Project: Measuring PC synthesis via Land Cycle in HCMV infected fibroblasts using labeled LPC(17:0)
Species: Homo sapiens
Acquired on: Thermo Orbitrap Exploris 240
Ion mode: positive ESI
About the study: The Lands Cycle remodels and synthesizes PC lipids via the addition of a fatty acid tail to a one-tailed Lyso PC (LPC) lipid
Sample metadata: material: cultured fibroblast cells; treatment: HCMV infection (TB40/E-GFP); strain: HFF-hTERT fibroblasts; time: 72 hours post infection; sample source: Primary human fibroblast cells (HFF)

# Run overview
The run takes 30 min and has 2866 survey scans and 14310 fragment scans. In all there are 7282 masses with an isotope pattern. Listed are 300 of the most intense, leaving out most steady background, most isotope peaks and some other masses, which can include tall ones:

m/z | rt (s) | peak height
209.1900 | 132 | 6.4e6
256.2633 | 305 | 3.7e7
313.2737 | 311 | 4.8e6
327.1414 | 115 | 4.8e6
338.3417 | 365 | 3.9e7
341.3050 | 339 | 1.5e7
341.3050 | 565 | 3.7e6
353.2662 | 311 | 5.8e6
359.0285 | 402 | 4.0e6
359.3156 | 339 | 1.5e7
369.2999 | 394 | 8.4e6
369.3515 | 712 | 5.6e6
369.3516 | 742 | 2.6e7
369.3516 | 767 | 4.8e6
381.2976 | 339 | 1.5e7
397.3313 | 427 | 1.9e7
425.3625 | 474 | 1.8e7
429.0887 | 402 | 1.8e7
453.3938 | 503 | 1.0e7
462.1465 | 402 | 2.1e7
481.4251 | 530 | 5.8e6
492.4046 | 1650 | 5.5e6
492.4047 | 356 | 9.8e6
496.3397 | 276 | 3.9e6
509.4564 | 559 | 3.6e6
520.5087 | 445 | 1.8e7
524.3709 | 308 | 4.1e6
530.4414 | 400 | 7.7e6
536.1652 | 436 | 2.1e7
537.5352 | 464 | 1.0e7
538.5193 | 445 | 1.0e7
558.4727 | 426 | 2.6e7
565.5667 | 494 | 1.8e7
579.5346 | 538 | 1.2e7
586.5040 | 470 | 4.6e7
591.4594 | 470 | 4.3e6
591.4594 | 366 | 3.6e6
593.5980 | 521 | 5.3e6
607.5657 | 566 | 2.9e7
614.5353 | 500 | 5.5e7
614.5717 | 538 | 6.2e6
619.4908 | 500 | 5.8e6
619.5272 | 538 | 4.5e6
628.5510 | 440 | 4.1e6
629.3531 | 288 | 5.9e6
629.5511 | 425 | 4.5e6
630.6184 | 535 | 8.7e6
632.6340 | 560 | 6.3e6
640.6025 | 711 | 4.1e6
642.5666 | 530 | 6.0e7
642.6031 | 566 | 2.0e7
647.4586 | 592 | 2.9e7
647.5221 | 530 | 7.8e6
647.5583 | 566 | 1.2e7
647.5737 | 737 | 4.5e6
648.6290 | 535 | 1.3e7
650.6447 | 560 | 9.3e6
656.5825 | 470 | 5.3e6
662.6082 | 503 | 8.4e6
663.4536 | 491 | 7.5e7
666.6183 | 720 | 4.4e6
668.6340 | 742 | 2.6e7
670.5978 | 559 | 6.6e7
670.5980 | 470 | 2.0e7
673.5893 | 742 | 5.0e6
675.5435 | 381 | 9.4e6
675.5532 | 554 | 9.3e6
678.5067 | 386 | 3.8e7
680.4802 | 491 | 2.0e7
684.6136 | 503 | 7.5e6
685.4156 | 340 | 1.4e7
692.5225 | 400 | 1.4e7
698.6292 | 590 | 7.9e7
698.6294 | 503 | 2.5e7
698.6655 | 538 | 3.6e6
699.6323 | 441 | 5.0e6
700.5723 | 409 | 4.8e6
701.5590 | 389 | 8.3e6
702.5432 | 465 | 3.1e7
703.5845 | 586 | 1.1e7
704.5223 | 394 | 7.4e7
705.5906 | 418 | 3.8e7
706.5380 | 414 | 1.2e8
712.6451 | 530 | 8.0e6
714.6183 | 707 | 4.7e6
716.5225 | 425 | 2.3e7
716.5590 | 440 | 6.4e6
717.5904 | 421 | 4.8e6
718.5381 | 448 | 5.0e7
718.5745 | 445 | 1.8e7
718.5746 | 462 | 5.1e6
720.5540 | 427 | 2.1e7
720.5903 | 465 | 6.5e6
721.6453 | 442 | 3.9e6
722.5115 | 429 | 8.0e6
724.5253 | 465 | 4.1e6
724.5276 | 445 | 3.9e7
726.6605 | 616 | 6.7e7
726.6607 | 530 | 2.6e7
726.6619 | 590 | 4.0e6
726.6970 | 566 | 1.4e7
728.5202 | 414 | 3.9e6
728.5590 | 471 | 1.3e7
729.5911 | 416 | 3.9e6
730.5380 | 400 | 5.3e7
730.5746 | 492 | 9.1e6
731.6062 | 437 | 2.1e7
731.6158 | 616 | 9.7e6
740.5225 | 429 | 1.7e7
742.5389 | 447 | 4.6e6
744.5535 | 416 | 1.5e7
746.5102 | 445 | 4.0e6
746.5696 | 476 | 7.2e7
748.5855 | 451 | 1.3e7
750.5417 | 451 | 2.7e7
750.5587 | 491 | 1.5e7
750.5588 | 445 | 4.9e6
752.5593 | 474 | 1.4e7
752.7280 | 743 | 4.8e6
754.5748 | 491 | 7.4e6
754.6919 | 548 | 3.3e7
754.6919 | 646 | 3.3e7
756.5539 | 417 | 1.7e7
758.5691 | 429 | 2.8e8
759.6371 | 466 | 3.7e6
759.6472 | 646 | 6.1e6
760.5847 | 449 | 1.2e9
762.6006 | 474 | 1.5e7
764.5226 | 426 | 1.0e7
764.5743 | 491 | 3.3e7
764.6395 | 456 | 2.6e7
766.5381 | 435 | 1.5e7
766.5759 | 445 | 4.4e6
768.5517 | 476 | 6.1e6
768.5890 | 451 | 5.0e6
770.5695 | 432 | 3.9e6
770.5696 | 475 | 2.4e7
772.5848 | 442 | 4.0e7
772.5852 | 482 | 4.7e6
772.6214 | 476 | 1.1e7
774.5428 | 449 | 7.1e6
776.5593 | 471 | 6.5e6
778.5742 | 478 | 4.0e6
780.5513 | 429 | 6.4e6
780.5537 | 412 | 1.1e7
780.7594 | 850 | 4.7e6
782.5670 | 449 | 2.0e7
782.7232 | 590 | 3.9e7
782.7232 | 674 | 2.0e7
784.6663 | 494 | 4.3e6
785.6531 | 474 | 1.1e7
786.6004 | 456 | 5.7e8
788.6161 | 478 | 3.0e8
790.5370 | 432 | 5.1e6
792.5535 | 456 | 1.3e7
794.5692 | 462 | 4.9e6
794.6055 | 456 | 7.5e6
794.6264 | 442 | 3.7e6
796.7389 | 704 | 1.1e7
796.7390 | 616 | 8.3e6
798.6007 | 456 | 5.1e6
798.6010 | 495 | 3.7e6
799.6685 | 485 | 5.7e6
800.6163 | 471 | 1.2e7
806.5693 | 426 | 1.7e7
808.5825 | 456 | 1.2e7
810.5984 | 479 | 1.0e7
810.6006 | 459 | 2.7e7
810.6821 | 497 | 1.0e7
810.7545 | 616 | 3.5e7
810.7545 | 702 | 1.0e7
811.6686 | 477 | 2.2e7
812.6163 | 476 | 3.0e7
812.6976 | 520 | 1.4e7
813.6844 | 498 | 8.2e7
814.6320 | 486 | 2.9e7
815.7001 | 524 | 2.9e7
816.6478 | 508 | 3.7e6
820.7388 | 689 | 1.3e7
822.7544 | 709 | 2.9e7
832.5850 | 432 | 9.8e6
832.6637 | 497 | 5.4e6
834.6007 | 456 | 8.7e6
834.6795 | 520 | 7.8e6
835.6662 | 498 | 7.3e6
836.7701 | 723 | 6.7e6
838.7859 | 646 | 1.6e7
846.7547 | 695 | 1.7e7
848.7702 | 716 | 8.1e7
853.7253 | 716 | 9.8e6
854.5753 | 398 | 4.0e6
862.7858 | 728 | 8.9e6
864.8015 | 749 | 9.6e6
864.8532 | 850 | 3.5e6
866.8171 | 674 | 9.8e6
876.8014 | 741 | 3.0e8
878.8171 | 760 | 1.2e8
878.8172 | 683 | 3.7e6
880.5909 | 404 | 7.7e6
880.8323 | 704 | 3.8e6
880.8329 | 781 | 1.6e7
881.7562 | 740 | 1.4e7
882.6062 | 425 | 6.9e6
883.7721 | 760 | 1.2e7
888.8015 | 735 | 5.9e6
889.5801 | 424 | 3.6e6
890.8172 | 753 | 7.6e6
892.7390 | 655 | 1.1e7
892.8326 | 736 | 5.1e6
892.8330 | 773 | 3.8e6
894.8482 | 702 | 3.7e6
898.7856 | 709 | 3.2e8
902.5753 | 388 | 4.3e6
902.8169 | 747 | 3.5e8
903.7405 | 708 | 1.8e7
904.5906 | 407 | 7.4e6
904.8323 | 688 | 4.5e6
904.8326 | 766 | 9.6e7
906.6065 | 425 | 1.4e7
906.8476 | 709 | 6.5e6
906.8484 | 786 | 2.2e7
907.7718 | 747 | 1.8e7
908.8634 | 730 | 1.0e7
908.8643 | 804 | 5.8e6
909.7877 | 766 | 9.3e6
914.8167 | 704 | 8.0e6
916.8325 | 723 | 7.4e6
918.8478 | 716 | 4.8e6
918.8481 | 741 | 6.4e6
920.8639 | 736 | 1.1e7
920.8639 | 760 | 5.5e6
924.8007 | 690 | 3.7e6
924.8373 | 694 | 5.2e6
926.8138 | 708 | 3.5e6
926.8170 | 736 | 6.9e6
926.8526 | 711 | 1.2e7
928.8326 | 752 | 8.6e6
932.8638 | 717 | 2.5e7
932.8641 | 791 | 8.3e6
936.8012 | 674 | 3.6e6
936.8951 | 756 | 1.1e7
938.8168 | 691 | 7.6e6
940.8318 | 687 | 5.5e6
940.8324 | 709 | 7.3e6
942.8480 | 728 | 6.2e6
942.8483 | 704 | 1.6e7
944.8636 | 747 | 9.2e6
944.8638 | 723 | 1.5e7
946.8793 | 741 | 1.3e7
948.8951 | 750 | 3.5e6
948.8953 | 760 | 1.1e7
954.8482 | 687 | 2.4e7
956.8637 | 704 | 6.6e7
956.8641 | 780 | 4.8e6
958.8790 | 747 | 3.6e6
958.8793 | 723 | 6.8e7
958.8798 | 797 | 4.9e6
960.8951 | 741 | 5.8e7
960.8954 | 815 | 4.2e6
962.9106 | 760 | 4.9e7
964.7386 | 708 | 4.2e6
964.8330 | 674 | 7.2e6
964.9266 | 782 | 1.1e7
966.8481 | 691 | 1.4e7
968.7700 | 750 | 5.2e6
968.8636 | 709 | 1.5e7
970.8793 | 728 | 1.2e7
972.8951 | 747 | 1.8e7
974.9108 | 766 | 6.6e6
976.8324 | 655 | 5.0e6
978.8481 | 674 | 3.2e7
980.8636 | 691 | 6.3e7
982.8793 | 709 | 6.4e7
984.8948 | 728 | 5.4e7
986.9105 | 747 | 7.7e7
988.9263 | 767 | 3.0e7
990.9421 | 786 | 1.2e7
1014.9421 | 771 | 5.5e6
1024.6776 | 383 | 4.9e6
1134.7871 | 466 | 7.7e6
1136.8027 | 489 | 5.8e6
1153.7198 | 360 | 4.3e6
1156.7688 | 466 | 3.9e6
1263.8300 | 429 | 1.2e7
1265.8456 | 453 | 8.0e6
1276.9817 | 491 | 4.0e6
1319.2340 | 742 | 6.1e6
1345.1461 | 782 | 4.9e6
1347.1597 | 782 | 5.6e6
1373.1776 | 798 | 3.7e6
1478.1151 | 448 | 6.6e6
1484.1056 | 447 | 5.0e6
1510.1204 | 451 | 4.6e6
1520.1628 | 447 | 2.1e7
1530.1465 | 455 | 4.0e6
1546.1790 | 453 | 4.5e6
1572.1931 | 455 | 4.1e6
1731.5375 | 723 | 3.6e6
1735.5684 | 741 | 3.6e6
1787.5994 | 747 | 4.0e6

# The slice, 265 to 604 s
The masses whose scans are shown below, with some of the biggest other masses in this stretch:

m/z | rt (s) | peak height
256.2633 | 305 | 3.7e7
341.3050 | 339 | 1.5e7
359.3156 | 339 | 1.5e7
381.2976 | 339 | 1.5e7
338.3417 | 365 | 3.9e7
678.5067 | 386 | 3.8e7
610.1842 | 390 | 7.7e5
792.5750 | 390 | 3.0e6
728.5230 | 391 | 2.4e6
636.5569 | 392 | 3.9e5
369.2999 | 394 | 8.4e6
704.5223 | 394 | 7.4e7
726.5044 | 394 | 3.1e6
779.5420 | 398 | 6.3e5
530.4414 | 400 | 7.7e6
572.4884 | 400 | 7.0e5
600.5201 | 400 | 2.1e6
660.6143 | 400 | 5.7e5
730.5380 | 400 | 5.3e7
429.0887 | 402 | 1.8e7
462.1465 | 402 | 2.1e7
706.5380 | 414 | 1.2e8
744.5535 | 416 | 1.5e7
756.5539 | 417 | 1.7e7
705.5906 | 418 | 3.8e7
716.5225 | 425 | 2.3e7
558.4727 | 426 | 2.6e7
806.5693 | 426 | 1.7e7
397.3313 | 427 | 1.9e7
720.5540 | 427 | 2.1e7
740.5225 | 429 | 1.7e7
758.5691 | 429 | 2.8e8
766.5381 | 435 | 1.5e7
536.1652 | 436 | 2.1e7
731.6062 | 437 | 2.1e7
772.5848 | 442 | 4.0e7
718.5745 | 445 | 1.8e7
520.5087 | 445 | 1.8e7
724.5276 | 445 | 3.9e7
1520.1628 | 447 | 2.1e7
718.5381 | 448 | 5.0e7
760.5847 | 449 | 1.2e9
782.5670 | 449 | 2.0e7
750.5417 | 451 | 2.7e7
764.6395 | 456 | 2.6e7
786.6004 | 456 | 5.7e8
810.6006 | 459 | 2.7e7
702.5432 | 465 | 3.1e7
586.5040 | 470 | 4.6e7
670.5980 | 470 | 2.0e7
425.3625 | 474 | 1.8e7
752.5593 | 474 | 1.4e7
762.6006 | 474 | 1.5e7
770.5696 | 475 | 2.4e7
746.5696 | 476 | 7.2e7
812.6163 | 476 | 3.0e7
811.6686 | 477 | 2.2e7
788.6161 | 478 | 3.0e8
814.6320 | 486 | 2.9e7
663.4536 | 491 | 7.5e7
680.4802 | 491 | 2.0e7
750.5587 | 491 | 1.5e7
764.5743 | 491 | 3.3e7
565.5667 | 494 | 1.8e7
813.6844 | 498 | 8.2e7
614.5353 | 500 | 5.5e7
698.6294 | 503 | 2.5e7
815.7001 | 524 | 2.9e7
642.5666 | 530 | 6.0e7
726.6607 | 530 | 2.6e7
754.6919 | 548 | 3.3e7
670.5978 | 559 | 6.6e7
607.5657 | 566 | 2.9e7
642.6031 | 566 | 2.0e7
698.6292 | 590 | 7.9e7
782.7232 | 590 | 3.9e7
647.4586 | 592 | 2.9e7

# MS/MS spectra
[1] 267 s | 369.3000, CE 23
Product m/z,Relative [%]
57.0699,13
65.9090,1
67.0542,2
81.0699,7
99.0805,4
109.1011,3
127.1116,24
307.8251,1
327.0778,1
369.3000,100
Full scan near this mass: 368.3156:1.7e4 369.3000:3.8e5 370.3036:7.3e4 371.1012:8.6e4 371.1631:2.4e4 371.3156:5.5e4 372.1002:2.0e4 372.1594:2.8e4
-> Fragment formulas: 127.1116 C8H15O+, 99.0805 C6H11O+, 81.0699 C6H9+, 57.0699 C4H9+. The ion is C22H41O4+. May be an in-source fragment.

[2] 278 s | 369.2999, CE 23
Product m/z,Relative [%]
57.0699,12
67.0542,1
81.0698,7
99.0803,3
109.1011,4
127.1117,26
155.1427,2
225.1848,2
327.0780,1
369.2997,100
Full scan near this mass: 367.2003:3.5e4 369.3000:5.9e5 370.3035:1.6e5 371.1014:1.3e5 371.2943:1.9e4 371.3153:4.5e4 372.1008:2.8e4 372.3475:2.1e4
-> The ion is C22H41O4+. Class: Fatty Acyls. May be an in-source fragment.

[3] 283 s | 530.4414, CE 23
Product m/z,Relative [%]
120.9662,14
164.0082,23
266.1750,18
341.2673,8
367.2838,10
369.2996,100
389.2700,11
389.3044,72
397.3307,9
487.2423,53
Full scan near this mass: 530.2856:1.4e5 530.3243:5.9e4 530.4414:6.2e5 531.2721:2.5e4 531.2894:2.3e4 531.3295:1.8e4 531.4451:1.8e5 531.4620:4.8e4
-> Tentative composition C30H60NO6+. A better scan would help confirm this. Some main peaks are unassigned, so the spectrum may be mixed.

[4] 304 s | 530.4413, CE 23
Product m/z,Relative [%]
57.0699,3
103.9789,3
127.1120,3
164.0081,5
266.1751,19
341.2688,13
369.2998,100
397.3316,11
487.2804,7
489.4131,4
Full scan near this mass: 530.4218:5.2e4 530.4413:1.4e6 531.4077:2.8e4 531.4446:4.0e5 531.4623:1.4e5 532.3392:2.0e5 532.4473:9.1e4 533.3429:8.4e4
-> Tentative composition C30H60NO6+.

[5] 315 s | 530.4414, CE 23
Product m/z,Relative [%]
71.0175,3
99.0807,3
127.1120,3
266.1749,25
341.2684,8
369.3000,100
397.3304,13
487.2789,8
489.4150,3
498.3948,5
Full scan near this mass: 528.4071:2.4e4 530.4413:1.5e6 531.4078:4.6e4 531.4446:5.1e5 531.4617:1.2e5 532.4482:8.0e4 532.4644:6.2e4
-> The ion is C30H60NO6+.

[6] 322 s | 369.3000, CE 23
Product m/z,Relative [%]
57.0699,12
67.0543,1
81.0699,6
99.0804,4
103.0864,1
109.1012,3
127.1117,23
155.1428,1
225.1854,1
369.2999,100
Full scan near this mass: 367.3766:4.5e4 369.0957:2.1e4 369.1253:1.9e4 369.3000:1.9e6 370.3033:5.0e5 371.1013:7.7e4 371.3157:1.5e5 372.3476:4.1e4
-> The ion is C22H41O4+. May be an in-source fragment.

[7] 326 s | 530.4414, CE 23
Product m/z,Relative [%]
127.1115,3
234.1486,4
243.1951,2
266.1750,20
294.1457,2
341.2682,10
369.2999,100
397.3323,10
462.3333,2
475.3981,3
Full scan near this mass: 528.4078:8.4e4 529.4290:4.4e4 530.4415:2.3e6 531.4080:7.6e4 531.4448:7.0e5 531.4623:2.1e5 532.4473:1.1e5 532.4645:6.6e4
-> The ion is C30H60NO6+.

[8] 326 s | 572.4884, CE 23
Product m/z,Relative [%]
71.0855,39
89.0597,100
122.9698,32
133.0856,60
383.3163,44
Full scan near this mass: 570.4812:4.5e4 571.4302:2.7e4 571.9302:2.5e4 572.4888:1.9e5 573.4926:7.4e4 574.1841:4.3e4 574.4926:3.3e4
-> Level 3: TG 30:0 | C33H62O6 | [M+NH4]+.

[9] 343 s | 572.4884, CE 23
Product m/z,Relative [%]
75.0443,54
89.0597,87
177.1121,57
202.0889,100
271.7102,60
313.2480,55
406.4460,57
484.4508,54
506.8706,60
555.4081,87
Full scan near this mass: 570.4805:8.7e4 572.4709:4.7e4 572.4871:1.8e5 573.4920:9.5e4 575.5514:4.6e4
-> Tentative composition C33H66NO6+. A better scan would help confirm this. Some main peaks are unassigned, so the spectrum may be mixed.

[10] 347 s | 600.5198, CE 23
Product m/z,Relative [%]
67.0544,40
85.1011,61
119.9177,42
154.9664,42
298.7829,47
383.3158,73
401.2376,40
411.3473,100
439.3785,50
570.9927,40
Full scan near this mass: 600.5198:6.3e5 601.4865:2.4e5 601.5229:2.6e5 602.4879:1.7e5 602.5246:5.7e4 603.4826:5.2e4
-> [M+NH4]+ of TG 32:0, C35H66O6 (rule-based lipid annotation).

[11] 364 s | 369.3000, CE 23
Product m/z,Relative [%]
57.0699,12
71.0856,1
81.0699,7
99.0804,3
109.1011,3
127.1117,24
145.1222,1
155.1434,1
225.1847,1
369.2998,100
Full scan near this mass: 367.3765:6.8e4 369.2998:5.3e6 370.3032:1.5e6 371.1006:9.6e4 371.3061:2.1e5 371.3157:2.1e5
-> The ion is C22H41O4+. May be an in-source fragment.

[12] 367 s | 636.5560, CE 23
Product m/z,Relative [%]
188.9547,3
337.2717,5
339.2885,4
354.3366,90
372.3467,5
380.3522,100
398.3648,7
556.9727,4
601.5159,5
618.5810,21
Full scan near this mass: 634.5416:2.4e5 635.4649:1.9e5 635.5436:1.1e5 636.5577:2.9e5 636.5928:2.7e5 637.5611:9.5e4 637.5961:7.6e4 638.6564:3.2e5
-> Tentative composition C39H74NO5+.

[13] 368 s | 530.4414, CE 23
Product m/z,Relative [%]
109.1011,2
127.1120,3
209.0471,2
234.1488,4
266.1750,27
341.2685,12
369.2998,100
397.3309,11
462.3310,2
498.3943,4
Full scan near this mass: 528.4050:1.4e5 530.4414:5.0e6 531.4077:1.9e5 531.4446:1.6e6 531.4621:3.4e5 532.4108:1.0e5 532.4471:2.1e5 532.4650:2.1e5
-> Peaks explained: 397.3309 C24H45O4+, 369.2998 C22H41O4+, 341.2685 C20H37O4+, 266.1750 C15H24NO3+, 234.1488 C14H20NO2+. The ion is C30H60NO6+.

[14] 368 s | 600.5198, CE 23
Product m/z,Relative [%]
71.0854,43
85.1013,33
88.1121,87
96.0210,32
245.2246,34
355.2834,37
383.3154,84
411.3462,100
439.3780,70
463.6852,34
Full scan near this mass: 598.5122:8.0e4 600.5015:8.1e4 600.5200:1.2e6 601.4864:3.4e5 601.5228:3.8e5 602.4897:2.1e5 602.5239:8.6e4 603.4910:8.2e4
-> The ion is C35H70NO6+.

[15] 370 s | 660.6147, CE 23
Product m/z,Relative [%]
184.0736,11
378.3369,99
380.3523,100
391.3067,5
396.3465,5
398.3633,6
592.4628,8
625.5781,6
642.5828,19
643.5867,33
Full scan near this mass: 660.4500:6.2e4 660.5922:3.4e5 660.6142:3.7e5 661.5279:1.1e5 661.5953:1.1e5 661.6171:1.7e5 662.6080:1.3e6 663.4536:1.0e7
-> Neutral losses: NH3 to 643.5867. Ranked ion formulas (unconfirmed): C39H82NO6+ 0.26. The spectrum may be mixed.

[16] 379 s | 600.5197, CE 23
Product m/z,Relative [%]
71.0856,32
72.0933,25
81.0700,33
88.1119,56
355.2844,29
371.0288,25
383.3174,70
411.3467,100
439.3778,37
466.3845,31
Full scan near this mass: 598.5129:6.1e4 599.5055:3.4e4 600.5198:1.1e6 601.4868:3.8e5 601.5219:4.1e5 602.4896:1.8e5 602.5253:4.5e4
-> Fragments: 439.3778 C27H51O4+, 411.3467 C25H47O4+. The ion is C35H70NO6+.

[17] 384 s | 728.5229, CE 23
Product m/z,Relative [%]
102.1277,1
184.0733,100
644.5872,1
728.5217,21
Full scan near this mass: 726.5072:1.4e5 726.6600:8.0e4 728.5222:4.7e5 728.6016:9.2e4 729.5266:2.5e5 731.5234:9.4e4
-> Likely formula C40H74NO8P ([M+H]+, ion C40H75NO8P+). Class: Glycerophospholipids.

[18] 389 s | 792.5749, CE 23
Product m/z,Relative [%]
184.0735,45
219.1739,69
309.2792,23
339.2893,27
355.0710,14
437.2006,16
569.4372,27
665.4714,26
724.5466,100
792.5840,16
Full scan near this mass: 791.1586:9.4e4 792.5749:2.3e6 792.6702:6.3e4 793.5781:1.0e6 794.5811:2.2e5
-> The ion is C42H83NO10P+.

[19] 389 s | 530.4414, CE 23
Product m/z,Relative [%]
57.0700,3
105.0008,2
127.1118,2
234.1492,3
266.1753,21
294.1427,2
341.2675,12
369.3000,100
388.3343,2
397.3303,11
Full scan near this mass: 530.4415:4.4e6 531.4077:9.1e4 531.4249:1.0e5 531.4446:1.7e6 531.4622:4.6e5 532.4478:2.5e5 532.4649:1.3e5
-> The ion is C30H60NO6+.

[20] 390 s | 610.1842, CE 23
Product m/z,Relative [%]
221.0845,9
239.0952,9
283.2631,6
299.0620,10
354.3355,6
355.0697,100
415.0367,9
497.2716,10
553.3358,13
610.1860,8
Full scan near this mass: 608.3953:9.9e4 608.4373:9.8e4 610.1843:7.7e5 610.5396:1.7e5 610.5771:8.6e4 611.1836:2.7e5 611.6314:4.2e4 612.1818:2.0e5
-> Reads as siloxane background ion. A better scan would help confirm this.

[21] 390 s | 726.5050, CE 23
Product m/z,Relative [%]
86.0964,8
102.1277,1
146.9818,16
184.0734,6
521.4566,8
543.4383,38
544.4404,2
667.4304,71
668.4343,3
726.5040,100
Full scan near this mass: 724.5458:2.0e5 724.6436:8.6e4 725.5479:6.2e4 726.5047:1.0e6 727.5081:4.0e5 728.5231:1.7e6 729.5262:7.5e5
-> Fragment formulas: 667.4304 C35H65NaO8P+, 543.4383 C33H60NaO4+, 521.4566 C33H61O4+, 146.9818 C2H5NaO4P+, 86.0964 C5H12N+. The ion is C38H74NNaO8P+.

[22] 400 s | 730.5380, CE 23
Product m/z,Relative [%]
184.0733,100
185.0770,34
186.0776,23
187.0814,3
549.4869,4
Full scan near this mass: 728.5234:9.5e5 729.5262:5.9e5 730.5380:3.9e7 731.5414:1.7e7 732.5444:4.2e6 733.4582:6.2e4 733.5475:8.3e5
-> Fragments are those of a phosphatidylcholine. Mass fits PC 32:2, C40H76NO8P, as [M+H]+.

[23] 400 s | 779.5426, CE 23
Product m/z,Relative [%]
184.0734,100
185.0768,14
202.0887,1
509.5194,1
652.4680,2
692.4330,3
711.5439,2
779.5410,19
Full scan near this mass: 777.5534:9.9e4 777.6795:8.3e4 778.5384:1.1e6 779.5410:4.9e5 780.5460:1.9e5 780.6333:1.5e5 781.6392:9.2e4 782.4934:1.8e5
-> Probably PC 36:6, C44H76NO8P, as [M+H]+. The selected precursor is its M+1 isotope peak.

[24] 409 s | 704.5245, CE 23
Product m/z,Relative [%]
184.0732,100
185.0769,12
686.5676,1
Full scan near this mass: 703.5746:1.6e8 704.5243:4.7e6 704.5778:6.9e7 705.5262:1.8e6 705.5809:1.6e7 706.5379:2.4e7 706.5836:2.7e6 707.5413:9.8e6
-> Likely formula C38H74NO8P ([M+H]+, ion C38H75NO8P+).

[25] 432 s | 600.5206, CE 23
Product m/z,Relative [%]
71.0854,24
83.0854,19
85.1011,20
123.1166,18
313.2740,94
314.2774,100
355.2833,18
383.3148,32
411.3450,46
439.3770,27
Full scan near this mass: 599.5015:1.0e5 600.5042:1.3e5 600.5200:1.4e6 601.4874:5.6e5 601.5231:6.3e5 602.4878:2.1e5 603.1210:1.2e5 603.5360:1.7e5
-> Assigned ions: 383.3148 C23H43O4+, 313.2740 C19H37O3+. [M+NH4]+ of TG 32:0, C35H66O6 (rule-based lipid annotation).

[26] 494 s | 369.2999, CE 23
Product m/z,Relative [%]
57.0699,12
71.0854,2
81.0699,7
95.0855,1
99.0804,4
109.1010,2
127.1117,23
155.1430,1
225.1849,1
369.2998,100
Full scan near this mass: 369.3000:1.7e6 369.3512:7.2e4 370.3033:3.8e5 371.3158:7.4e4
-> The ion is C22H41O4+.

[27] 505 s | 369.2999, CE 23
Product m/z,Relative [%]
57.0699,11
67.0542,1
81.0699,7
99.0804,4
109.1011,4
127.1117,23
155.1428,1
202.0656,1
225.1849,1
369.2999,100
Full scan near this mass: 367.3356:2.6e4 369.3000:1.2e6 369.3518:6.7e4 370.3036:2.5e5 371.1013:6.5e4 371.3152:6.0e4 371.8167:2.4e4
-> Fragments: 127.1117 C8H15O+, 99.0804 C6H11O+, 81.0699 C6H9+, 57.0699 C4H9+. The ion is C22H41O4+.

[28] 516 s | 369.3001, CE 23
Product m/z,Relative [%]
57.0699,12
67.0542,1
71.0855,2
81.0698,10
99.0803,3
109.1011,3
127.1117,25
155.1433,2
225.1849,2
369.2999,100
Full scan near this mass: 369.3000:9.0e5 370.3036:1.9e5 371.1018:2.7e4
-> Fragments: 127.1117 C8H15O+, 57.0699 C4H9+. The ion is C22H41O4+. May be an in-source fragment.

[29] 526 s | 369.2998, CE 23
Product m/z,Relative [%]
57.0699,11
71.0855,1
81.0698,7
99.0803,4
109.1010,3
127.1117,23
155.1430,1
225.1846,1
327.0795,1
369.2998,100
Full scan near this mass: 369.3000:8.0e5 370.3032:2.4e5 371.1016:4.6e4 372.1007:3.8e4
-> Peaks explained: 127.1117 C8H15O+, 109.1010 C8H13+, 99.0803 C6H11O+, 81.0698 C6H9+, 71.0855 C5H11+, 57.0699 C4H9+. The ion is C22H41O4+.

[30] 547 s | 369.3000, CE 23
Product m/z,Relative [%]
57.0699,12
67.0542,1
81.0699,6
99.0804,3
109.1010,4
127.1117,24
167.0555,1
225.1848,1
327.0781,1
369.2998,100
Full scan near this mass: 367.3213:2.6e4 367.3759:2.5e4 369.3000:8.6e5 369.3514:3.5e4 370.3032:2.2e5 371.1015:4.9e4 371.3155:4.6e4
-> The ion is C22H41O4+.

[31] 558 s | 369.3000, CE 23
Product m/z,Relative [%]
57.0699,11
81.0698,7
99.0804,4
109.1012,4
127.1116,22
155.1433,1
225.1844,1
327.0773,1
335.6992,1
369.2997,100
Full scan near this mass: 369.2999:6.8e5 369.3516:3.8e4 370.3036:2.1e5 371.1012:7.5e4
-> The ion is C22H41O4+.

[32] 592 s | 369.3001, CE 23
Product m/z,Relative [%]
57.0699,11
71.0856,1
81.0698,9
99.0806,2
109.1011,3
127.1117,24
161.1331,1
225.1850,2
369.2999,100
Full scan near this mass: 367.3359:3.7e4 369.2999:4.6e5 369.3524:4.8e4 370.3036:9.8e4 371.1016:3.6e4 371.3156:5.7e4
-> The ion is C22H41O4+. May be an in-source fragment.

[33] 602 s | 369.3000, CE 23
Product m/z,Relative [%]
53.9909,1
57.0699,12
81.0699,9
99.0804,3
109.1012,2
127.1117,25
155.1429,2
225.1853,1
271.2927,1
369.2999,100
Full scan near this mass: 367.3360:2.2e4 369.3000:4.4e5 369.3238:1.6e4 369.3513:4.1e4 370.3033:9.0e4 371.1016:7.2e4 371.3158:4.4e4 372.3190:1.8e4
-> The ion is C22H41O4+. Class: Fatty Acyls. May be an in-source fragment.

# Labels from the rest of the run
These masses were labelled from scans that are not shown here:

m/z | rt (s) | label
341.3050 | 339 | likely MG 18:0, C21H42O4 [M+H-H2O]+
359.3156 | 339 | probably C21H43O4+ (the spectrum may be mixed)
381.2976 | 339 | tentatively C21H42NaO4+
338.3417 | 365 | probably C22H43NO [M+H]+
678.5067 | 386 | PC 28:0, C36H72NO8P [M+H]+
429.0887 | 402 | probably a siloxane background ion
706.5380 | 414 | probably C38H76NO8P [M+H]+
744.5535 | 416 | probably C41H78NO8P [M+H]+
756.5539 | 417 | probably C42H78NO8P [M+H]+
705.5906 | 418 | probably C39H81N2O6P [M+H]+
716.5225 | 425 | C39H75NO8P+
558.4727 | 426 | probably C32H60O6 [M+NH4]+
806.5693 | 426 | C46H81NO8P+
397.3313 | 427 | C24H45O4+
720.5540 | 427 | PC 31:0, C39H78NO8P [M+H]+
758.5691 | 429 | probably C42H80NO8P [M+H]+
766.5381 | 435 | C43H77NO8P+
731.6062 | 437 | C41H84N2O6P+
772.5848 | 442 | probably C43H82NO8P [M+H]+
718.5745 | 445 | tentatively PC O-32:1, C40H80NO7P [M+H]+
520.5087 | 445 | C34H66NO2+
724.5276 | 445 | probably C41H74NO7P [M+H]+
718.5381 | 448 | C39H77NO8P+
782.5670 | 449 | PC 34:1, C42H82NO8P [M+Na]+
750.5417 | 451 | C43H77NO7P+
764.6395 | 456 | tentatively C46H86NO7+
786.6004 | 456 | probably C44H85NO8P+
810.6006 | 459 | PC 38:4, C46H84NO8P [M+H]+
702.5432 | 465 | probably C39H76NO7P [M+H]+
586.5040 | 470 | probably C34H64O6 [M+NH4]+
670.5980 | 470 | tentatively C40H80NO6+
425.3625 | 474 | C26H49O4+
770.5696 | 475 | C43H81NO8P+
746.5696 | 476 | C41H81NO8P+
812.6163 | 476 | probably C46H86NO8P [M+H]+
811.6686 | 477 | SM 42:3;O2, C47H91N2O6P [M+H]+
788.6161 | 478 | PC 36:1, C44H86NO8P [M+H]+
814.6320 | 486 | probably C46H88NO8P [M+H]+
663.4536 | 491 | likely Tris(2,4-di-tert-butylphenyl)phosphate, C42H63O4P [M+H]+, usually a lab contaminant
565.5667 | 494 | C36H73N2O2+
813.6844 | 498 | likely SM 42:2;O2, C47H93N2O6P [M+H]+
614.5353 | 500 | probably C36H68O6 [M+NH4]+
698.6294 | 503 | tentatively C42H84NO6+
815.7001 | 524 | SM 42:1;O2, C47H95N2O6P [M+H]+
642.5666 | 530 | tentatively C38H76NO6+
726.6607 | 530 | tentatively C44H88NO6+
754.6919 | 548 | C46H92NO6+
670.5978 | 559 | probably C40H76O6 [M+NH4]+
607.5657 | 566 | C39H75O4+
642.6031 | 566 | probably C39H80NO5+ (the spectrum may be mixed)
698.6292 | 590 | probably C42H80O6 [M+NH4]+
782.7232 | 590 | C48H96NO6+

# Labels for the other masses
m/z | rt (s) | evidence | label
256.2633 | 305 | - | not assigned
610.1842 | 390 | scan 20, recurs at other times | probably a siloxane background ion (perhaps background, or a peak's tail)
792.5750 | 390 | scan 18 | C42H83NO10P+
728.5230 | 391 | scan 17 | probably C40H74NO8P [M+H]+
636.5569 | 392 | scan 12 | tentatively C39H74NO5+
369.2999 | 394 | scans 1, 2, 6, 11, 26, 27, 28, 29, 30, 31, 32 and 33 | C22H41O4+
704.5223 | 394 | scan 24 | probably C38H74NO8P [M+H]+
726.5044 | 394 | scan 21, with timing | probably [M+Na]+ of the molecule that gives 704.5223 (C38H74NO8P)
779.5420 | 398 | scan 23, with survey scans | probably an isotope peak of 778.5378
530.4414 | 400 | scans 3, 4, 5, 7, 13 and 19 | tentatively C30H60NO6+ (the spectrum may be mixed)
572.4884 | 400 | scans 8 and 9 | TG 30:0, C33H62O6 [M+NH4]+
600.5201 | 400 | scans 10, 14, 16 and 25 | TG 32:0, C35H66O6 [M+NH4]+
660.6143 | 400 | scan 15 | not assigned
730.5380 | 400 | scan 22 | PC 32:2, C40H76NO8P [M+H]+
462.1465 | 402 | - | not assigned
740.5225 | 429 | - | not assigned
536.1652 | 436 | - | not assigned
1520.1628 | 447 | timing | probably [2M+H]+ of the molecule that gives 782.5670 (PC 34:1)
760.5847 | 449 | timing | probably [M+H]+ of the molecule that gives 782.5670 (PC 34:1)
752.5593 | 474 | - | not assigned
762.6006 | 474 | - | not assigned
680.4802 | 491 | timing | probably [M+NH4]+ of the molecule that gives 663.4536 (likely Tris(2,4-di-tert-butylphenyl)phosphate), usually a lab contaminant
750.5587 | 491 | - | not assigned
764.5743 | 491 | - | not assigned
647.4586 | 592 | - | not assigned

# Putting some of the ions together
- At 394 s, 2 masses probably come from one molecule, C38H74NO8P: 704.5223 [M+H]+ and 726.5044 [M+Na]+.
- At 449 s, 3 masses probably come from one molecule, PC 34:1 (C42H82NO8P): 782.5670 [M+Na]+, 760.5847 [M+H]+ and 1520.1628 [2M+H]+.
- At 491 s, 2 masses probably come from one molecule, likely Tris(2,4-di-tert-butylphenyl)phosphate (C42H63O4P), usually a lab contaminant: 663.4536 [M+H]+ and 680.4802 [M+NH4]+.